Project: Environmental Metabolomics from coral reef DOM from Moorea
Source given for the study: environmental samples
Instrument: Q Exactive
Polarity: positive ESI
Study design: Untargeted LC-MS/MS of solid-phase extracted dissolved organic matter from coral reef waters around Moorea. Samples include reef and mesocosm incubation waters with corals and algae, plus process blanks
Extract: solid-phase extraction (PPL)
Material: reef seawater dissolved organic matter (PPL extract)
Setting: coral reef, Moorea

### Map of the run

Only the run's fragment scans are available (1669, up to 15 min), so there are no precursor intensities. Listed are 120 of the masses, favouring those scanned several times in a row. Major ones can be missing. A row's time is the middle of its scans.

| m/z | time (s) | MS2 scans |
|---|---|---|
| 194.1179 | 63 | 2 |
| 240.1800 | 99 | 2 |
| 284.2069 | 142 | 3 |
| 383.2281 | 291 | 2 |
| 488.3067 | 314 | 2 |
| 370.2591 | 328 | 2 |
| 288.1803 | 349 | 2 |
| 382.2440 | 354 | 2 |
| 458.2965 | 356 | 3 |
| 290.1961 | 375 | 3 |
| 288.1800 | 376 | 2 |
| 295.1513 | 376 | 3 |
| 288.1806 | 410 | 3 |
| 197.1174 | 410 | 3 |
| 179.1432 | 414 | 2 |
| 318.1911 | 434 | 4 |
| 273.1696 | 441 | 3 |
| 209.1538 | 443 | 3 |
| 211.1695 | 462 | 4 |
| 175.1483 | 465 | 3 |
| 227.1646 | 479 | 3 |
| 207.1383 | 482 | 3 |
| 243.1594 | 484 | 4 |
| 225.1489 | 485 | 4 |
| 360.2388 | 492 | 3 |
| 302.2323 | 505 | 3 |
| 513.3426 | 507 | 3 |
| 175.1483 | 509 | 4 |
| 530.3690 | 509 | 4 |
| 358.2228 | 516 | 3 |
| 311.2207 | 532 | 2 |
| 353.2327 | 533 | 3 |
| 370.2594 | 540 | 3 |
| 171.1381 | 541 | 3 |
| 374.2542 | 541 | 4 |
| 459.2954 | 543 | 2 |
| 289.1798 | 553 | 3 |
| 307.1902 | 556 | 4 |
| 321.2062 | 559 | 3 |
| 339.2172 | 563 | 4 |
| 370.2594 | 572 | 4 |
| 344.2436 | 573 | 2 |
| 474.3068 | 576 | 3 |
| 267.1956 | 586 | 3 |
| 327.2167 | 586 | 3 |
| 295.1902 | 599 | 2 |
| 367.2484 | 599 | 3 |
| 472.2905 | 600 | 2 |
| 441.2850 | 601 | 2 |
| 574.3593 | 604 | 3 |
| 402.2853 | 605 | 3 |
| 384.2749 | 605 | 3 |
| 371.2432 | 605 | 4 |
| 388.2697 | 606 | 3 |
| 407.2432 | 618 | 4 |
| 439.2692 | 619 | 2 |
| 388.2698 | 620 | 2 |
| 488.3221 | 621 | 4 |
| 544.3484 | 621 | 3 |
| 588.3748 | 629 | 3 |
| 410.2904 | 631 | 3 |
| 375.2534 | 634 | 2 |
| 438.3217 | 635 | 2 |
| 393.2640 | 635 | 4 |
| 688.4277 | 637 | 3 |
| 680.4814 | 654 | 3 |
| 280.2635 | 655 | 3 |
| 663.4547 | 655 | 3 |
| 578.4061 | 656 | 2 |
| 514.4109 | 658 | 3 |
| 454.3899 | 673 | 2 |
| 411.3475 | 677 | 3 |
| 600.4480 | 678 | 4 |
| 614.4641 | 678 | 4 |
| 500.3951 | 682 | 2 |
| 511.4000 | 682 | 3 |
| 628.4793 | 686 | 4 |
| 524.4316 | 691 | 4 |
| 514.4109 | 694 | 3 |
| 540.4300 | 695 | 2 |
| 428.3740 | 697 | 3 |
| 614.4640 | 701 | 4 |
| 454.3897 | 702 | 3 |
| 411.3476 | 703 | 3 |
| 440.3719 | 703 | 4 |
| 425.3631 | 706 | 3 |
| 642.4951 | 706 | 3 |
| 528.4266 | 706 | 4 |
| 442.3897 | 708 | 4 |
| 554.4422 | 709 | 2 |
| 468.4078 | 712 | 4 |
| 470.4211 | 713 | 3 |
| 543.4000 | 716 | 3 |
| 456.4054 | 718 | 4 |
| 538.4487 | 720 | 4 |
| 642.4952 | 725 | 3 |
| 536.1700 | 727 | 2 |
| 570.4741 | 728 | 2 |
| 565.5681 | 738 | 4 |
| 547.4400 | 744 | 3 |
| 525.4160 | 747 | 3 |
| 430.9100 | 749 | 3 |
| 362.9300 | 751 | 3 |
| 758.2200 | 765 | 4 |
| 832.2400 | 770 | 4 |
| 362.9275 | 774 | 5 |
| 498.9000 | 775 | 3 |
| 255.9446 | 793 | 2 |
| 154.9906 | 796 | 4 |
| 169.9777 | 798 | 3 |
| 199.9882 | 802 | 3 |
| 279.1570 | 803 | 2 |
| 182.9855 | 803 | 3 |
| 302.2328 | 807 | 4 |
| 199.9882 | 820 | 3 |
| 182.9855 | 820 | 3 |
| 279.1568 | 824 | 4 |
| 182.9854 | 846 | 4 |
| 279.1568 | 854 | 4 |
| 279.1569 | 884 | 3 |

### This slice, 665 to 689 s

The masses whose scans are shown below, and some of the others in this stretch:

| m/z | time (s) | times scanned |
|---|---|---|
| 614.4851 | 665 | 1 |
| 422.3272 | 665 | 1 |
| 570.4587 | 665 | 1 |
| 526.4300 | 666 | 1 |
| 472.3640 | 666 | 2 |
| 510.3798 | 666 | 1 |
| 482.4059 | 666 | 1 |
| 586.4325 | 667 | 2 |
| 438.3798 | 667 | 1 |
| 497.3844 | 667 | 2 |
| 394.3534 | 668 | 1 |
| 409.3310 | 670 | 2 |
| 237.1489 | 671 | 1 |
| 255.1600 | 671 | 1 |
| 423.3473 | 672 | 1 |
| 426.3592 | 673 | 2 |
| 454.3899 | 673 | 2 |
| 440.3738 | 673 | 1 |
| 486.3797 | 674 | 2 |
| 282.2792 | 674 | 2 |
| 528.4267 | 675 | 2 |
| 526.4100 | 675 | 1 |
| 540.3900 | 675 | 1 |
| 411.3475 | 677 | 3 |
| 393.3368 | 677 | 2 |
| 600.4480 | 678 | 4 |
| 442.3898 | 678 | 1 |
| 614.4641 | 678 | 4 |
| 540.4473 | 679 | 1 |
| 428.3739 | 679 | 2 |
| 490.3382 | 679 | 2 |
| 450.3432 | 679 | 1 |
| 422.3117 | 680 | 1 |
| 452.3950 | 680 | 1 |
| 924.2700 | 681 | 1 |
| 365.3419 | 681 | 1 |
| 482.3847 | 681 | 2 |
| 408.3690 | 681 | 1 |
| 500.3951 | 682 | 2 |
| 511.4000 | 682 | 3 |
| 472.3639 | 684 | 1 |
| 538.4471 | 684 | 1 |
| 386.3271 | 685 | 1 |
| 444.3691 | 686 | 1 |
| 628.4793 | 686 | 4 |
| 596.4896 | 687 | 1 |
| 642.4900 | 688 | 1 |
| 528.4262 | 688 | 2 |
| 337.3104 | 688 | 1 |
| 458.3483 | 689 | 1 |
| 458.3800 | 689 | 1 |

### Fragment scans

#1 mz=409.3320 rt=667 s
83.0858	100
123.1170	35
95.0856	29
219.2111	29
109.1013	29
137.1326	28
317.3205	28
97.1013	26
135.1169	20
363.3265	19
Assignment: Ion formula probably C25H45O4+. (p = 0.60).
Peak assignments: 363.3265 C24H43O2+; 317.3205 C23H41+; 219.2111 C16H27+; 137.1326 C10H17+; 109.1013 C8H13+; 97.1013 C7H13+; 95.0856 C7H11+; 83.0858 C6H11+

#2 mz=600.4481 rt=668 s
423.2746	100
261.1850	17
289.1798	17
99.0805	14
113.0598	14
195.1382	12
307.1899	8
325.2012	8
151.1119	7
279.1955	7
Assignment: By mass alone: 113.0598 C6H9O2+, 99.0805 C6H11O+.

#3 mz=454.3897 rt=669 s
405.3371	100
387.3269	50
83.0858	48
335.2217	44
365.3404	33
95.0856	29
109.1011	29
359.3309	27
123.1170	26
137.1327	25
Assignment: Ion C27H52NO4+, likely [M+NH4]+ of C27H48O4; structure open. (p = 0.88).
Peak assignments: 405.3371 C26H45O3+; 387.3269 C26H43O2+; 365.3404 C24H45O2+; 359.3309 C25H43O+; 137.1327 C10H17+; 109.1011 C8H13+; 95.0856 C7H11+; 83.0858 C6H11+

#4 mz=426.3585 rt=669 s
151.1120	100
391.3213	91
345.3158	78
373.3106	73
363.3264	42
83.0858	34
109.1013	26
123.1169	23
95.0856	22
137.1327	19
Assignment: Ion formula C25H48NO4+; adduct and structure open. (p = 1.00).
Peak assignments: 391.3213 C25H43O3+; 373.3106 C25H41O2+; 363.3264 C24H43O2+; 345.3158 C24H41O+; 137.1327 C10H17+; 109.1013 C8H13+; 95.0856 C7H11+; 83.0858 C6H11+

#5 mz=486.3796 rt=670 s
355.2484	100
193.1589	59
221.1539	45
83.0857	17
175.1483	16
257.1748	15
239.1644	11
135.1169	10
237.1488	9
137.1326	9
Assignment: Ion formula C27H52NO6+; adduct and structure open. (p = 0.98).
Peak assignments: 355.2484 C20H35O5+; 257.1748 C14H25O4+; 239.1644 C14H23O3+; 237.1488 C14H21O3+; 221.1539 C14H21O2+; 193.1589 C13H21O+; 175.1483 C13H19+; 137.1326 C10H17+; 83.0857 C6H11+

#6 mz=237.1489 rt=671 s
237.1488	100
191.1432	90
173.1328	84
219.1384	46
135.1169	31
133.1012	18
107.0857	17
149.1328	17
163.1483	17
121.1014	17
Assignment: Ion formula C14H21O3+; adduct and structure open. (p = 1.00).
Peak assignments: 237.1488 C14H21O3+ (precursor); 219.1384 C14H19O2+; 191.1432 C13H19O+; 173.1328 C13H17+; 163.1483 C12H19+; 149.1328 C11H17+; 133.1012 C10H13+; 107.0857 C8H11+

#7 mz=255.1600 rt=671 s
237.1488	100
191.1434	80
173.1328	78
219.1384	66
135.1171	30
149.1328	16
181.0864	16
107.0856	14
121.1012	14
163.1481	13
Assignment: Ion C14H23O4+, likely [M+H]+ of C14H22O4; structure open. (p = 0.91).
Peak assignments: 237.1488 C14H21O3+; 219.1384 C14H19O2+; 191.1434 C13H19O+; 181.0864 C10H13O3+; 173.1328 C13H17+; 163.1481 C12H19+; 149.1328 C11H17+; 107.0856 C8H11+

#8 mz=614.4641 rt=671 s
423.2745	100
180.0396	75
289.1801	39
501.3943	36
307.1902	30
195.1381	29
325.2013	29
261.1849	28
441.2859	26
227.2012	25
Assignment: No confident match or formula.

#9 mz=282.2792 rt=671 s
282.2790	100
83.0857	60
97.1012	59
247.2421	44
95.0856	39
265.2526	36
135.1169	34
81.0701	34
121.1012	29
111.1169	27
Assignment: A weak lead: FA 18:1 amide, C18H35NO, [M+H]+. (p = 0.52).
Peak assignments: 282.2790 C18H36NO+ (precursor); 265.2526 C18H33O+; 247.2421 C18H31+; 111.1169 C8H15+; 97.1012 C7H13+; 95.0856 C7H11+; 83.0857 C6H11+; 81.0701 C6H9+

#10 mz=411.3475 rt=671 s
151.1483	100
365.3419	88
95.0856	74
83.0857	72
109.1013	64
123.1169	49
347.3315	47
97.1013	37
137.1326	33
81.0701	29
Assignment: Ion C25H47O4+, likely [M+H]+ of C25H46O4; structure open. (p = 0.88).
Peak assignments: 365.3419 C24H45O2+; 347.3315 C24H43O+; 151.1483 C11H19+; 137.1326 C10H17+; 109.1013 C8H13+; 97.1013 C7H13+; 95.0856 C7H11+; 83.0857 C6H11+; 81.0701 C6H9+

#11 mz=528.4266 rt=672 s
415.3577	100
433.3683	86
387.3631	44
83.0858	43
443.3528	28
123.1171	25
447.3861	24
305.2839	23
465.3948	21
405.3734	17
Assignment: Ion C30H58NO6+, likely [M+NH4]+ of C30H54O6; structure open. (p = 0.99). Likely class: Fatty Acyls.
Peak assignments: 465.3948 C29H53O4+; 443.3528 C29H47O3+; 433.3683 C28H49O3+; 415.3577 C28H47O2+; 405.3734 C27H49O2+; 387.3631 C27H47O+; 305.2839 C21H37O+; 83.0858 C6H11+

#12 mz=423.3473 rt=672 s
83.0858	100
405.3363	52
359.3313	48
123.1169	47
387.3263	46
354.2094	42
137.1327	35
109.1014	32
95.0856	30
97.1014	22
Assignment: Ion formula C26H47O4+; adduct and structure open. (p = 0.98).
Peak assignments: 405.3363 C26H45O3+; 387.3263 C26H43O2+; 359.3313 C25H43O+; 137.1327 C10H17+; 109.1014 C8H13+; 97.1014 C7H13+; 95.0856 C7H11+; 83.0858 C6H11+

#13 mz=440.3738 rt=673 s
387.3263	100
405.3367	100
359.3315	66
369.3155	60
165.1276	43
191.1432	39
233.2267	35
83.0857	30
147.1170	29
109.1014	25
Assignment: Ion formula probably C26H50NO4+. (p = 0.83).
Peak assignments: 405.3367 C26H45O3+; 387.3263 C26H43O2+; 369.3155 C26H41O+; 359.3315 C25H43O+; 233.2267 C17H29+; 191.1432 C13H19O+; 165.1276 C11H17O+; 147.1170 C11H15+; 109.1014 C8H13+; 83.0857 C6H11+

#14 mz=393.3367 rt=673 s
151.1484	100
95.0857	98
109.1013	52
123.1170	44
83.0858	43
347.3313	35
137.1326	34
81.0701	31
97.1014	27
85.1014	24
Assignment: Appears at about the same time as scan 10, and the two masses fit one molecule, C25H46O4, as [M+H]+ there and [M+H-H2O]+ here. So this ion is probably C25H45O3+.
Peak assignments: 347.3313 C24H43O+; 151.1484 C11H19+; 137.1326 C10H17+; 109.1013 C8H13+; 97.1014 C7H13+; 95.0857 C7H11+; 85.1014 C6H13+; 83.0858 C6H11+; 81.0701 C6H9+

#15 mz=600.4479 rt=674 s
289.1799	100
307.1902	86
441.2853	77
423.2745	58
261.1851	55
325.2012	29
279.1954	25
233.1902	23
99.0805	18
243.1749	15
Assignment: Tentative formulas, best first: C33H62NO8+, score 0.82. If C33H62NO8+: peaks explained: 441.2853 C24H41O7+, 325.2012 C18H29O5+, 307.1902 C18H27O4+, 289.1799 C18H25O3+, 279.1954 C17H27O3+, 261.1851 C17H25O2+, 243.1749 C17H23O+, 233.1902 C16H25O+, 99.0805 C6H11O+.

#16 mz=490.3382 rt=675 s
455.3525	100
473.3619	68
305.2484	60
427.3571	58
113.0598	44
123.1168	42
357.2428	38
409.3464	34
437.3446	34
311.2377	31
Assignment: By mass alone: 113.0598 C6H9O2+.

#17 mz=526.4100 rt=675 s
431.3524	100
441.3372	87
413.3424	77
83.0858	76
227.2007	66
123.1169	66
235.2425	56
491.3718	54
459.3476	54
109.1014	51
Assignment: Ion formula probably C30H56NO6+. (p = 0.57).
Peak assignments: 491.3718 C30H51O5+; 459.3476 C29H47O4+; 441.3372 C29H45O3+; 431.3524 C28H47O3+; 413.3424 C28H45O2+; 235.2425 C17H31+; 227.2007 C14H27O2+; 109.1014 C8H13+; 83.0858 C6H11+

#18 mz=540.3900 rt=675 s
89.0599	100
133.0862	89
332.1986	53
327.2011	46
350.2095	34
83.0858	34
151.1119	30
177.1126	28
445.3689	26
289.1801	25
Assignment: Ion formula probably C30H54NO7+. (p = 0.57).
Peak assignments: 445.3689 C29H49O3+; 350.2095 C20H30O5+•; 289.1801 C18H25O3+; 83.0858 C6H11+

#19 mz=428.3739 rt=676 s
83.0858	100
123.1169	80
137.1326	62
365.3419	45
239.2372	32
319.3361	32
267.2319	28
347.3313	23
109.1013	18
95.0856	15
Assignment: Comes out with scan 10, and together they fit one molecule, C25H46O4, as [M+H]+ there and [M+NH4]+ here. So this ion is probably C25H50NO4+.
Peak assignments: 365.3419 C24H45O2+; 347.3313 C24H43O+; 319.3361 C23H43+; 267.2319 C17H31O2+; 239.2372 C16H31O+; 137.1326 C10H17+; 109.1013 C8H13+; 95.0856 C7H11+; 83.0858 C6H11+

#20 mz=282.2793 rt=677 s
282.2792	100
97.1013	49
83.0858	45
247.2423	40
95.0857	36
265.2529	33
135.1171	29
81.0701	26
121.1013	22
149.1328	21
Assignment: Ion formula C18H36NO+; adduct and structure open. (p = 1.00). Likely class: Fatty Acyls.
Peak assignments: 282.2792 C18H36NO+ (precursor); 265.2529 C18H33O+; 247.2423 C18H31+; 149.1328 C11H17+; 97.1013 C7H13+; 95.0857 C7H11+; 83.0858 C6H11+; 81.0701 C6H9+

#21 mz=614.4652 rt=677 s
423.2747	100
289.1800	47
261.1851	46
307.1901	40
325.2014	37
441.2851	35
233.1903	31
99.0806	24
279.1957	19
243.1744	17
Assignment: By mass alone: 99.0806 C6H11O+. Tentative formulas, best first: C34H64NO8+, score 0.25.

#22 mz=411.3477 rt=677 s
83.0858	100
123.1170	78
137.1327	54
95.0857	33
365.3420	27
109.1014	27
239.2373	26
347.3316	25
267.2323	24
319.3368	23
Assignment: Ion formula C25H47O4+; adduct and structure open. (p = 0.99).
Peak assignments: 365.3420 C24H45O2+; 347.3316 C24H43O+; 319.3368 C23H43+; 267.2323 C17H31O2+; 239.2373 C16H31O+; 137.1327 C10H17+; 109.1014 C8H13+; 95.0857 C7H11+; 83.0858 C6H11+

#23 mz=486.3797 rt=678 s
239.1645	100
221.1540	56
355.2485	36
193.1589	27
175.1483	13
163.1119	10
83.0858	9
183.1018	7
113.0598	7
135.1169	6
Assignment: Ion C27H52NO6+, likely [M+NH4]+ of C27H48O6; structure open. (p = 0.93).
Peak assignments: 355.2485 C20H35O5+; 239.1645 C14H23O3+; 221.1540 C14H21O2+; 193.1589 C13H21O+; 183.1018 C10H15O3+; 175.1483 C13H19+; 163.1119 C11H15O+; 113.0598 C6H9O2+; 83.0858 C6H11+

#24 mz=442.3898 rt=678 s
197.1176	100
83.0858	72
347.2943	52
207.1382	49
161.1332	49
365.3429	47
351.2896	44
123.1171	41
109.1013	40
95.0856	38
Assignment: Ion formula probably C26H52NO4+. (p = 0.88).
Peak assignments: 365.3429 C24H45O2+; 347.2943 C23H39O2+; 207.1382 C13H19O2+; 197.1176 C11H17O3+; 161.1332 C12H17+; 109.1013 C8H13+; 95.0856 C7H11+; 83.0858 C6H11+

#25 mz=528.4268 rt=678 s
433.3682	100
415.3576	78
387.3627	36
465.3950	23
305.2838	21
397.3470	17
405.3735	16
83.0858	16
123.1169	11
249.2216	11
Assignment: Ion formula C30H58NO6+; adduct and structure open. (p = 1.00). Likely class: Fatty Acyls.
Peak assignments: 465.3950 C29H53O4+; 433.3682 C28H49O3+; 415.3576 C28H47O2+; 405.3735 C27H49O2+; 397.3470 C28H45O+; 387.3627 C27H47O+; 305.2838 C21H37O+; 249.2216 C17H29O+; 83.0858 C6H11+

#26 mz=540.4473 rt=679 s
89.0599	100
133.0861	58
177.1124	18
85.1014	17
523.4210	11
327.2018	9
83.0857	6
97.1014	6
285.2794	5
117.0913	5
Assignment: Tentatively CCCCCCCCCCCCCCOCCOCCOCCOCCOCCOCCOCCO or a related isomer (C28H58O8, [M+NH4]+). (p = 0.52). Likely class: Organooxygen compounds.
Peak assignments: 523.4210 C28H59O8+; 327.2018 C14H31O8+; 285.2794 C18H37O2+; 117.0913 C6H13O2+; 97.1014 C7H13+; 85.1014 C6H13+; 83.0857 C6H11+

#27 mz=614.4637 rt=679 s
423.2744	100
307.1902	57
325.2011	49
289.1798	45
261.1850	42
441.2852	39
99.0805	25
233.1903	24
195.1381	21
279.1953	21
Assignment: Ion formula probably C34H64NO8+. This ion alone may not settle the call. (p = 0.59).
Peak assignments: 441.2852 C24H41O7+; 325.2011 C18H29O5+; 307.1902 C18H27O4+; 289.1798 C18H25O3+; 279.1953 C17H27O3+; 261.1850 C17H25O2+; 233.1903 C16H25O+; 195.1381 C12H19O2+; 99.0805 C6H11O+

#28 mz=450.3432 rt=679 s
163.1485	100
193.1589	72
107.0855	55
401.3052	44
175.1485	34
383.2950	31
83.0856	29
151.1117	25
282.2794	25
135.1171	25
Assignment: Ion formula probably C23H48NO7+. This ion alone may not settle the call. (p = 0.68).
Peak assignments: 282.2794 C18H36NO+; 193.1589 C13H21O+; 175.1485 C13H19+; 163.1485 C12H19+; 107.0855 C8H11+; 83.0856 C6H11+

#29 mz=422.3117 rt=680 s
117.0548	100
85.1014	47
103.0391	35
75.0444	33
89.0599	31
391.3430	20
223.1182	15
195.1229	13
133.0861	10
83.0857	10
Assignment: Ion C21H44NO7+, likely [M+NH4]+ of C21H40O7; structure open. (p = 0.93).
Peak assignments: 223.1182 C9H19O6+; 195.1229 C8H19O5+; 133.0861 C6H13O3+; 117.0548 C5H9O3+; 103.0391 C4H7O3+; 89.0599 C4H9O2+; 85.1014 C6H13+; 83.0857 C6H11+; 75.0444 C3H7O2+
Chance of each structure for C21H40O7 [M+NH4]+: CCCCCCCCCCCC(=O)OCCOCCOCCOCC(=O)OC, p=14%; something else, p=86%

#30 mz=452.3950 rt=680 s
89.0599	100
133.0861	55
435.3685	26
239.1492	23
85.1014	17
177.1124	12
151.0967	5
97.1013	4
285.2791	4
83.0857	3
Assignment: Tentatively CCCCCCCCCCCCCCOCCOCCOCCOCCOCCO or a related isomer (C24H50O6, [M+NH4]+). (p = 0.54). Likely class: Organooxygen compounds.
Peak assignments: 435.3685 C24H51O6+; 239.1492 C10H23O6+; 97.1013 C7H13+; 85.1014 C6H13+

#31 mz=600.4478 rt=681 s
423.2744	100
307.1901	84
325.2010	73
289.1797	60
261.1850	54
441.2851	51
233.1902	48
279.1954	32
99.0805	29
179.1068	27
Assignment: Ion formula probably C33H62NO8+. A better scan would help confirm this. (p = 0.71).
Peak assignments: 441.2851 C24H41O7+; 325.2010 C18H29O5+; 307.1901 C18H27O4+; 289.1797 C18H25O3+; 279.1954 C17H27O3+; 261.1850 C17H25O2+; 233.1902 C16H25O+; 179.1068 C11H15O2+; 99.0805 C6H11O+

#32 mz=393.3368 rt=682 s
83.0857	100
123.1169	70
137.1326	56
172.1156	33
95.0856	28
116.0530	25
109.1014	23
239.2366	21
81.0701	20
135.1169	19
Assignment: Comes out with scan 10, and the two masses fit one molecule, C25H46O4, as [M+H]+ there and [M+H-H2O]+ here. The ion is then C25H45O3+.
Peak assignments: 239.2366 C16H31O+; 137.1326 C10H17+; 109.1014 C8H13+; 95.0856 C7H11+; 83.0857 C6H11+; 81.0701 C6H9+

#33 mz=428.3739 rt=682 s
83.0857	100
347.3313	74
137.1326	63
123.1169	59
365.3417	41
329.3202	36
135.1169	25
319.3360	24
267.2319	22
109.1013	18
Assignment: Comes out with scan 10, and the two masses fit one molecule, C25H46O4, as [M+H]+ there and [M+NH4]+ here. The ion is then C25H50NO4+.
Peak assignments: 365.3417 C24H45O2+; 347.3313 C24H43O+; 329.3202 C24H41+; 319.3360 C23H43+; 267.2319 C17H31O2+; 137.1326 C10H17+; 109.1013 C8H13+; 83.0857 C6H11+

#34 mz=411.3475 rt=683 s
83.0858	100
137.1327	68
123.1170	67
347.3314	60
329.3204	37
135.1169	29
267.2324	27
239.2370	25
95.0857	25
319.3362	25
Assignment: Ion C25H47O4+, likely [M+H]+ of C25H46O4; structure open. (p = 0.90).
Peak assignments: 347.3314 C24H43O+; 329.3204 C24H41+; 319.3362 C23H43+; 267.2324 C17H31O2+; 239.2370 C16H31O+; 137.1327 C10H17+; 95.0857 C7H11+; 83.0858 C6H11+

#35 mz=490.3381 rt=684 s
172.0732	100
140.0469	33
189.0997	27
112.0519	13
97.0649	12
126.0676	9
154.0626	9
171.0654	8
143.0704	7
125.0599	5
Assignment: By mass alone: 143.0704 C7H11O3+, 97.0649 C6H9O+.

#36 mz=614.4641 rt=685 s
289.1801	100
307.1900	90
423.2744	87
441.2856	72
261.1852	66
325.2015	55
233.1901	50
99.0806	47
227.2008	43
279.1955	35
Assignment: Tentative formulas, best first: C34H64NO8+, score 0.82. If C34H64NO8+: assigned product ions: 441.2856 C24H41O7+, 325.2015 C18H29O5+, 307.1900 C18H27O4+, 289.1801 C18H25O3+, 279.1955 C17H27O3+, 261.1852 C17H25O2+, 233.1901 C16H25O+, 227.2008 C14H27O2+, 99.0806 C6H11O+.

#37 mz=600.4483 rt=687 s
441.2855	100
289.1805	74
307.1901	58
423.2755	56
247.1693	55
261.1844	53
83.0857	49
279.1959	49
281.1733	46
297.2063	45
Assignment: Ion C33H62NO8+, likely [M+NH4]+ of C33H58O8; structure open. (p = 0.81).
Peak assignments: 441.2855 C24H41O7+; 307.1901 C18H27O4+; 297.2063 C17H29O4+; 289.1805 C18H25O3+; 279.1959 C17H27O3+; 261.1844 C17H25O2+; 247.1693 C16H23O2+; 83.0857 C6H11+

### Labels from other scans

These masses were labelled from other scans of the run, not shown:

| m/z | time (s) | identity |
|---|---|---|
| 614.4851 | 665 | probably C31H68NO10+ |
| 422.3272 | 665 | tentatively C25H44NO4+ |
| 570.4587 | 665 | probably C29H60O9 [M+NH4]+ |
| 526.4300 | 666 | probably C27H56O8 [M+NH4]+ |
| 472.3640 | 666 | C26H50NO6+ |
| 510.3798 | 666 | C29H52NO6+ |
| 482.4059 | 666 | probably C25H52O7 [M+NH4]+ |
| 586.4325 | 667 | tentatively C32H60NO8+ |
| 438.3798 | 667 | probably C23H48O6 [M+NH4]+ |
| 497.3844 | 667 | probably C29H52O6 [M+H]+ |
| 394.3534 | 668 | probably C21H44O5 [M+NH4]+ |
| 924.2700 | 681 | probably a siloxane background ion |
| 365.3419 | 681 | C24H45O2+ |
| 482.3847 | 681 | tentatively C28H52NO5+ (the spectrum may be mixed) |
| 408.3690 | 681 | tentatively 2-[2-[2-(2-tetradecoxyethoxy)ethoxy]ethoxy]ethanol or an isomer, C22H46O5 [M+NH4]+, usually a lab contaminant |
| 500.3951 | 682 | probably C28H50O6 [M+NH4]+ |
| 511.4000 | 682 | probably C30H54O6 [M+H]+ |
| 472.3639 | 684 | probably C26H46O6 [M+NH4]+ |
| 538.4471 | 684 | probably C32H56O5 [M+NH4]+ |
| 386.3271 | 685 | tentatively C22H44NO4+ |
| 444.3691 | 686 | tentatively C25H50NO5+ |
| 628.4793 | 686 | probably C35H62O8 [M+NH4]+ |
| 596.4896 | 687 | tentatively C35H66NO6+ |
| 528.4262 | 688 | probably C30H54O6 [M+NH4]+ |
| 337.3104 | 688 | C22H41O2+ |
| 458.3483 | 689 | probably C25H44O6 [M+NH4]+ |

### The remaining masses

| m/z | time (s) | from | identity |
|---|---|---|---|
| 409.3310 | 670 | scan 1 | tentatively C25H45O4+ |
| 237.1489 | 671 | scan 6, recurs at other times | C14H21O3+ (perhaps background, or a peak's tail) |
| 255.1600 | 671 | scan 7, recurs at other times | probably C14H22O4 [M+H]+ (perhaps background, or a peak's tail) |
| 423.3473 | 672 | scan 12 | C26H47O4+ |
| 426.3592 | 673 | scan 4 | C25H48NO4+ |
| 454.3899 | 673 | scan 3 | probably C27H48O4 [M+NH4]+ |
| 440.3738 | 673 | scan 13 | tentatively C26H50NO4+ |
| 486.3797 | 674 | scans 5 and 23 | probably C27H48O6 [M+NH4]+ |
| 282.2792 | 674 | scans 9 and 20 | tentatively FA 18:1 amide, C18H35NO [M+H]+, usually a lab contaminant |
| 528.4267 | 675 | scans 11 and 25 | probably C30H54O6 [M+NH4]+ |
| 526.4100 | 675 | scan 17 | tentatively C30H56NO6+ |
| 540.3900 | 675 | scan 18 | tentatively C30H54NO7+ |
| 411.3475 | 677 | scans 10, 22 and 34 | probably C25H46O4 [M+H]+ |
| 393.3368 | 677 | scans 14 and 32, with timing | probably [M+H-H2O]+ of the molecule that gives 411.3475 (C25H46O4) |
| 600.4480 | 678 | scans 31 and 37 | probably C33H58O8 [M+NH4]+ |
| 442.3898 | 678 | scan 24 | tentatively C26H52NO4+ |
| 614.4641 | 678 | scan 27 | tentatively C34H64NO8+ |
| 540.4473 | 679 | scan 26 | tentatively CCCCCCCCCCCCCCOCCOCCOCCOCCOCCOCCOCCO or an isomer, C28H58O8 [M+NH4]+, usually a lab contaminant |
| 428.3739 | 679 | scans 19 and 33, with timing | probably [M+NH4]+ of the molecule that gives 411.3475 (C25H46O4) |
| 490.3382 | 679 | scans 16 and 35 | no label |
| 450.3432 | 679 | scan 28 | tentatively C23H48NO7+ |
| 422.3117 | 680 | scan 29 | probably C21H40O7 [M+NH4]+ |
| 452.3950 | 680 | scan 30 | tentatively CCCCCCCCCCCCCCOCCOCCOCCOCCOCCO or an isomer, C24H50O6 [M+NH4]+, usually a lab contaminant |
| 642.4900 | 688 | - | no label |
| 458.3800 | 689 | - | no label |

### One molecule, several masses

- At 677 s, 3 masses probably come from one molecule, C25H46O4: 411.3475 [M+H]+, 428.3739 [M+NH4]+ and 393.3368 [M+H-H2O]+.